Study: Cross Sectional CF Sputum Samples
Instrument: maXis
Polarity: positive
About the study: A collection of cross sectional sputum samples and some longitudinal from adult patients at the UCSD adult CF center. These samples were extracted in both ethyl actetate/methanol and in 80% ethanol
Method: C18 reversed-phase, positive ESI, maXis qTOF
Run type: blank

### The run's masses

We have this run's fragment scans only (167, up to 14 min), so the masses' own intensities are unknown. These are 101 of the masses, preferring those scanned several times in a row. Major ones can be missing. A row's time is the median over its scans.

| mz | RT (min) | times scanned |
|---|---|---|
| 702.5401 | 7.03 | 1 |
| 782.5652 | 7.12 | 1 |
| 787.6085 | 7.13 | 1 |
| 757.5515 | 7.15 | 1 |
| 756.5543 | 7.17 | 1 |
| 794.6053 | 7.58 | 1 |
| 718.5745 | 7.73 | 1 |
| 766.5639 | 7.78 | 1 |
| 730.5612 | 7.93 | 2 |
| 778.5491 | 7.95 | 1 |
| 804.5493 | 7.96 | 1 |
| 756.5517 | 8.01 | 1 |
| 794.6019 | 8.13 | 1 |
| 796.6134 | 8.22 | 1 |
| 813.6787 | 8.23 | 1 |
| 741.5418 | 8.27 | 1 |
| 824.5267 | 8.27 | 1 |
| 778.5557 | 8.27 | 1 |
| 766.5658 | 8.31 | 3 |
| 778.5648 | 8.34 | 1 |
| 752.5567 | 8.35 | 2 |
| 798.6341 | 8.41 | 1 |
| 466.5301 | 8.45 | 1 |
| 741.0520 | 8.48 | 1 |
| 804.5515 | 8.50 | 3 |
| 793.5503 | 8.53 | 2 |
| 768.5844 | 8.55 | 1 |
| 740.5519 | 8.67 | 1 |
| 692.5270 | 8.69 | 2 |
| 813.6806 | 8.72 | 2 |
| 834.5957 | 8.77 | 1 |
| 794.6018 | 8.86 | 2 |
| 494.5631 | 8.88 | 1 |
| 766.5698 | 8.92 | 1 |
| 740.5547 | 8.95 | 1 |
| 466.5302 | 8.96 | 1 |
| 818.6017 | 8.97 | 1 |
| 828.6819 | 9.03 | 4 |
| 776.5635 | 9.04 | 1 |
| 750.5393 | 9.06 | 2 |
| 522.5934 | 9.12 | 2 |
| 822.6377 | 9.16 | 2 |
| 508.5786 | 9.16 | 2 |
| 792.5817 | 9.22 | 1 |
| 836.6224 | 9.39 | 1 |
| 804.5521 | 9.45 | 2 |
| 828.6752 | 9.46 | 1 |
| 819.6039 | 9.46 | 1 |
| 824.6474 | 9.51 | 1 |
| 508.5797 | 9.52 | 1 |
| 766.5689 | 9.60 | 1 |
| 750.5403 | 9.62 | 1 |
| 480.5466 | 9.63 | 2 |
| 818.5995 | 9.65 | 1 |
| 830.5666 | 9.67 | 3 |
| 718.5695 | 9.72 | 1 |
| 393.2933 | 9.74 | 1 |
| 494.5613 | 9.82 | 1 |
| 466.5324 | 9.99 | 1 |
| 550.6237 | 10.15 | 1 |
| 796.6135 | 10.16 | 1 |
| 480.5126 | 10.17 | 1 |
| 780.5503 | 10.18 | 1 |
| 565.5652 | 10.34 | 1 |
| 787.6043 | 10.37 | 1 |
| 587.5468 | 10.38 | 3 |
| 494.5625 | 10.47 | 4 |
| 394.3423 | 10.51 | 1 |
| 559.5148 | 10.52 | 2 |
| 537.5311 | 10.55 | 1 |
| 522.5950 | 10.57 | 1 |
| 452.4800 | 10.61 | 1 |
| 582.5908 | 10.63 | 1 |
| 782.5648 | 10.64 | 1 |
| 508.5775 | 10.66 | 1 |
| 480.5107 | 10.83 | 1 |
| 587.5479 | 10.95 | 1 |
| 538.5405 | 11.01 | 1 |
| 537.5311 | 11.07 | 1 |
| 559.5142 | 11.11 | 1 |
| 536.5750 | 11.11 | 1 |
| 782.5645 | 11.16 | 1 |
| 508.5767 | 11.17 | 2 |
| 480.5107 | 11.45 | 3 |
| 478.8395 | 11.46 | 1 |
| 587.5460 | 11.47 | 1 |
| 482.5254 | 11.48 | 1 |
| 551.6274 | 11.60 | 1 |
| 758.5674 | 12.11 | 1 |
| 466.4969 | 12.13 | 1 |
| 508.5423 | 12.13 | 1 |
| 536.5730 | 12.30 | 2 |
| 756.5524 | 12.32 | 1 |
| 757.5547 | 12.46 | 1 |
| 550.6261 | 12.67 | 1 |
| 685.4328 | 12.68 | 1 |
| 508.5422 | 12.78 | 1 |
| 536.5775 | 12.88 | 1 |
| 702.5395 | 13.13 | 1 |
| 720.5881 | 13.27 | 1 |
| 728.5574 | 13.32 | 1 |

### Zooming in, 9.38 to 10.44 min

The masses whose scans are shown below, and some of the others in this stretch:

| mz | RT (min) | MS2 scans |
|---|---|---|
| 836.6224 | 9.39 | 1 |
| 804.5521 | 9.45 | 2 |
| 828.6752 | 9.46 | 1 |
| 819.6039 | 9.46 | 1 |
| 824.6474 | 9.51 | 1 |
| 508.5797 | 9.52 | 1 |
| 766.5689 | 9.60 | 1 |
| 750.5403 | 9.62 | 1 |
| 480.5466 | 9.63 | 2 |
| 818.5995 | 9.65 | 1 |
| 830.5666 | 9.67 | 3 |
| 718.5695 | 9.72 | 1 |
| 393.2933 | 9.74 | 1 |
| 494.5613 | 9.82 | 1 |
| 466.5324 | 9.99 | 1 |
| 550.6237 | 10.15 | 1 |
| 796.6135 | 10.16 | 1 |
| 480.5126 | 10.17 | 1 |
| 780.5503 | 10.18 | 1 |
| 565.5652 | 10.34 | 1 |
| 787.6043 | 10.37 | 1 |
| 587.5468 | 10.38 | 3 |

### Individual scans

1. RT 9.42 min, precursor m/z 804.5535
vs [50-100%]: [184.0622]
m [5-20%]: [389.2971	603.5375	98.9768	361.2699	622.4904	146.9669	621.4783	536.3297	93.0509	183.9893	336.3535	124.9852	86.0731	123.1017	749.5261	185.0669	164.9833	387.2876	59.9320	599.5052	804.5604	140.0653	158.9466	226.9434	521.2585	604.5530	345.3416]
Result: Tentative composition C46H79NO8P+. A better scan would help confirm this.

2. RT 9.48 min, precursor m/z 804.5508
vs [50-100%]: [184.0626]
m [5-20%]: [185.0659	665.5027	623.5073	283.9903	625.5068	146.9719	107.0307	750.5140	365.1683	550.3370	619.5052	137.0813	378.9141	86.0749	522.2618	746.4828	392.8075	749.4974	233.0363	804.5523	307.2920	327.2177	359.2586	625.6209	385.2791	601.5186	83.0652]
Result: Tentative composition C46H79NO8P+. A better scan would help confirm this. Some main peaks are unassigned, so the spectrum may be mixed.

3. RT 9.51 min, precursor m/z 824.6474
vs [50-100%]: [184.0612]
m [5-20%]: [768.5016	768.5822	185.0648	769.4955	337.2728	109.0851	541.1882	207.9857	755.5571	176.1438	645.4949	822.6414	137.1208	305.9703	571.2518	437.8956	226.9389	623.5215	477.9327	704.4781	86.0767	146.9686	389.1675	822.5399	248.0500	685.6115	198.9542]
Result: Tentative composition C48H91NO7P+. A better scan would help confirm this.

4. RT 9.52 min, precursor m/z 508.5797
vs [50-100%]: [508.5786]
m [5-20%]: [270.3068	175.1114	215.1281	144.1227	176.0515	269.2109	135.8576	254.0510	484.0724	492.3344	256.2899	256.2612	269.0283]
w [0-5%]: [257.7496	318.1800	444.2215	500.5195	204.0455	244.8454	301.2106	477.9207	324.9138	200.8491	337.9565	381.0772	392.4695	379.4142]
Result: Tentative composition C35H74N+. A better scan would help confirm this.

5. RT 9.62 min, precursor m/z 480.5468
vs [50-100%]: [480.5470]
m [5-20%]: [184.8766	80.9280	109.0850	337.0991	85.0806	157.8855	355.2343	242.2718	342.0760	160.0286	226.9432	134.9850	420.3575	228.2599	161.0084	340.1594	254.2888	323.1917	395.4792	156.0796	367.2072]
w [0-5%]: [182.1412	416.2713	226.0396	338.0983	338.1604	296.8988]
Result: Tentative composition C33H70N+. A better scan would help confirm this.

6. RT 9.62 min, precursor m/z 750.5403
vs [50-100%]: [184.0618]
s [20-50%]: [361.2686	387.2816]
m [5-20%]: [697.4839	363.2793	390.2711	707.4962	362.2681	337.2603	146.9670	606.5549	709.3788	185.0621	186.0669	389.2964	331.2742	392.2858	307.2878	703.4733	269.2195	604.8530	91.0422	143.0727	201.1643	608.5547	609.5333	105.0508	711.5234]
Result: Tentative composition C43H77NO7P+.

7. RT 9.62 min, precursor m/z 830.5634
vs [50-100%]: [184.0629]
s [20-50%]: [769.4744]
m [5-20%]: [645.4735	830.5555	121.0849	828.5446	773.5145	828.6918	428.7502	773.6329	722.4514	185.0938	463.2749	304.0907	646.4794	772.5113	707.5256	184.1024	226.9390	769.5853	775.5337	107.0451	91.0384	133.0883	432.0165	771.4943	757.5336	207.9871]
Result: Tentative composition C48H81NO8P+. A better scan would help confirm this.

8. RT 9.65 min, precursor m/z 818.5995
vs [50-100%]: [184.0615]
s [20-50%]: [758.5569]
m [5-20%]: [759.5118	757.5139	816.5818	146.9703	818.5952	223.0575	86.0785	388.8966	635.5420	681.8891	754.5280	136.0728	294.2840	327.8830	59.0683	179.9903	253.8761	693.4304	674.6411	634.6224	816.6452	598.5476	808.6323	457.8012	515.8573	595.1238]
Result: Tentative composition C48H85NO7P+. A better scan would help confirm this.
Fragment ions: m/z 635.5420 C43H71O3+; m/z 758.5569 C46H79O6P+•

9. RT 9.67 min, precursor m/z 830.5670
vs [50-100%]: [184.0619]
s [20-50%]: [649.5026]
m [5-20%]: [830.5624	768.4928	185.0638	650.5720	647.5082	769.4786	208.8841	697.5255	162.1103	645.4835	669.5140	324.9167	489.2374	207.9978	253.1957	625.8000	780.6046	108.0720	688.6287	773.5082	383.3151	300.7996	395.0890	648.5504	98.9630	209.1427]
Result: Tentative composition C48H81NO8P+. A better scan would help confirm this.

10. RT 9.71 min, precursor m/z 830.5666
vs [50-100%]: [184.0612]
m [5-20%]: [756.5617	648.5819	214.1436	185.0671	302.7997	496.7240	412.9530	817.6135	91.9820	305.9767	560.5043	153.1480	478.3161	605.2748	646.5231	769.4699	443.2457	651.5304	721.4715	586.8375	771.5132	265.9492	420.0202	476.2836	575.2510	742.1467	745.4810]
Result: Tentative composition C48H81NO8P+. A better scan would help confirm this.

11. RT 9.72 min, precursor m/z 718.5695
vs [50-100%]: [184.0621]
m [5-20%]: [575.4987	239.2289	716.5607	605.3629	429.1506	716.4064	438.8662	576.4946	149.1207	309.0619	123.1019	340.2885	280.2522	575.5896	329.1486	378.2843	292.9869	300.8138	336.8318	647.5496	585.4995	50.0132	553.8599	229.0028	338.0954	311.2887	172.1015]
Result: Tentative composition C40H81NO7P+. A better scan would help confirm this.

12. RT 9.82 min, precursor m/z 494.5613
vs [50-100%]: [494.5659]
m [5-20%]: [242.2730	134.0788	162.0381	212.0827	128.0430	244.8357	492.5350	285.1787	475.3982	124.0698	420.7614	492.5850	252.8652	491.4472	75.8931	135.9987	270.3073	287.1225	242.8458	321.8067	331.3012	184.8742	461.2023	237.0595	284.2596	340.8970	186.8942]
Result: Tentative composition C34H72N+. A better scan would help confirm this. Some main peaks are unassigned, so the spectrum may be mixed.

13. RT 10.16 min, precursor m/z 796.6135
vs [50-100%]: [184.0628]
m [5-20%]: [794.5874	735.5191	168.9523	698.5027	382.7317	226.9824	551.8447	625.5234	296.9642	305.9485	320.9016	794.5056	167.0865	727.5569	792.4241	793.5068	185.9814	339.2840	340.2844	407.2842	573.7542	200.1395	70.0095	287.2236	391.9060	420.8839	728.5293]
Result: Tentative composition C44H88NNaO7P+. Another ion of the same compound would help confirm this.

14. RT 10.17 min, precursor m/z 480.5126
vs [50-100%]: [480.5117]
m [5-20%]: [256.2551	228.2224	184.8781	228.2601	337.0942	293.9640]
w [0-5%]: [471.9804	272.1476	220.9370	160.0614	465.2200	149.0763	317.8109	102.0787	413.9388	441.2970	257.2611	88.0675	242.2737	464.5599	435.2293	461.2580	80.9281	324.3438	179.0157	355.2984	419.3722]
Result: Tentative composition C32H66NO+. A better scan would help confirm this.

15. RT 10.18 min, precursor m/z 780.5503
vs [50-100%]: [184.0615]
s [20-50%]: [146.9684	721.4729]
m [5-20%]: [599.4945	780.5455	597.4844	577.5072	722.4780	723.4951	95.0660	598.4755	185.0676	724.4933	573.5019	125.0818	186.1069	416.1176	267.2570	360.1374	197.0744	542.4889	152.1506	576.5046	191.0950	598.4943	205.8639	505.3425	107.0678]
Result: Tentative composition C42H80NNaO8P+.
Fragment ions: m/z 505.3425 C28H51NaO4P+; m/z 542.4889 C34H65NNaO2+; m/z 721.4729 C39H71NaO8P+ (loss of C3H9N); m/z 722.4780 C38H70NNaO8P+ (loss of C4H10); m/z 723.4951 C39H73NaO8P+ (loss of C3H7N); m/z 724.4933 C38H72NNaO8P+ (loss of C4H8); m/z 780.5455 C42H80NNaO8P+ precursor

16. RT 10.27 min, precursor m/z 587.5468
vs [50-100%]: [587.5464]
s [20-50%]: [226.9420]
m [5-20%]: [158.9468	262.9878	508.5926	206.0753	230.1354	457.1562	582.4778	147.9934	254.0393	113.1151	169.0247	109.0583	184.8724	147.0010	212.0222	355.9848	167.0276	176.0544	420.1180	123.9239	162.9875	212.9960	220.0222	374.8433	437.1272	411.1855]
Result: Tentative composition C36H72N2NaO2+. Another ion of the same compound would help confirm this. Some main peaks are unassigned, so the spectrum may be mixed.

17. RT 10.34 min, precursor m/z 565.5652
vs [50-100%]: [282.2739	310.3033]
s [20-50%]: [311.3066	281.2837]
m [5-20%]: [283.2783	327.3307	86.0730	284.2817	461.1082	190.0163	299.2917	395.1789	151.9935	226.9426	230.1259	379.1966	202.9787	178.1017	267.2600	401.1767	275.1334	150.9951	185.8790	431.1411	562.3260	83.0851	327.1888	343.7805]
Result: Tentative composition C36H73N2O2+. A better scan would help confirm this. Some main peaks are unassigned, so the spectrum may be mixed.

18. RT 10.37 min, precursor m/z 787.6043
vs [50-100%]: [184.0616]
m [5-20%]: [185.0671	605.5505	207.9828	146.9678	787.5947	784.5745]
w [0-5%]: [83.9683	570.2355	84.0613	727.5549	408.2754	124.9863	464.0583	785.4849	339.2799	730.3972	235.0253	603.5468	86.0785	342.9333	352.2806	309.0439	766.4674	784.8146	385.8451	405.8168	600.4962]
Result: Tentative composition C44H85NO8P+. The selected precursor is its M+1 isotope peak.

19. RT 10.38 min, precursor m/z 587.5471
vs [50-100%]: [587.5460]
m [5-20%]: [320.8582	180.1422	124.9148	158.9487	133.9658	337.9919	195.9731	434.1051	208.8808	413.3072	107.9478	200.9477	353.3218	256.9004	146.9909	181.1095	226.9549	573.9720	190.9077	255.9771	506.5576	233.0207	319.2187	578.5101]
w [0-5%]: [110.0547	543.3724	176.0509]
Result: Tentative composition C36H72N2NaO2+. Another ion of the same compound would help confirm this.

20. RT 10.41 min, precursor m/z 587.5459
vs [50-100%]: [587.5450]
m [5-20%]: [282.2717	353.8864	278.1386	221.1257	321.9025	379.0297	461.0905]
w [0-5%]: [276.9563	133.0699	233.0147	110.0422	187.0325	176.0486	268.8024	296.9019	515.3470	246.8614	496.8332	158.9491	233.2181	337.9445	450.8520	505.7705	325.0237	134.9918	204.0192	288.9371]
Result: Tentative composition C36H72N2NaO2+. Another ion of the same compound would help confirm this.

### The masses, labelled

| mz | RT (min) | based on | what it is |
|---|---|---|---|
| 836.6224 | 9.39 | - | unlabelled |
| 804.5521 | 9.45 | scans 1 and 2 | tentatively C46H79NO8P+ |
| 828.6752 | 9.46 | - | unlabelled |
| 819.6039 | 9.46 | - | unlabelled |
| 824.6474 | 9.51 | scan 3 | tentatively C48H91NO7P+ |
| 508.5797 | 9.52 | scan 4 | tentatively C35H74N+ |
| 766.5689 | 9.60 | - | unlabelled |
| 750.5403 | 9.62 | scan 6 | tentatively C43H77NO7P+ |
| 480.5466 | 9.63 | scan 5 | tentatively C33H70N+ |
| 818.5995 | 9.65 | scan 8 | tentatively C48H85NO7P+ |
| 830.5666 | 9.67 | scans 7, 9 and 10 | tentatively C48H81NO8P+ |
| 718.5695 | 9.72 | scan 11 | tentatively C40H81NO7P+ |
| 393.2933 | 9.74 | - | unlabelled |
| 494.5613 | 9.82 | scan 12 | tentatively C34H72N+ (the spectrum may be mixed) |
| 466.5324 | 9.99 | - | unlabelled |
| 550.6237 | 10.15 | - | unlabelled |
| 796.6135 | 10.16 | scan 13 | tentatively C44H88NNaO7P+ |
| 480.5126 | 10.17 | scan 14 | tentatively C32H66NO+ |
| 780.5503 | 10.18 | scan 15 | tentatively C42H80NNaO8P+ |
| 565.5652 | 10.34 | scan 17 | tentatively C36H73N2O2+ (the spectrum may be mixed) |
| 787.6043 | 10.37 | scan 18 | perhaps an isotope peak of C44H85NO8P+ |
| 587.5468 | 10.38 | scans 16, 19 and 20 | tentatively C36H72N2NaO2+ (the spectrum may be mixed) |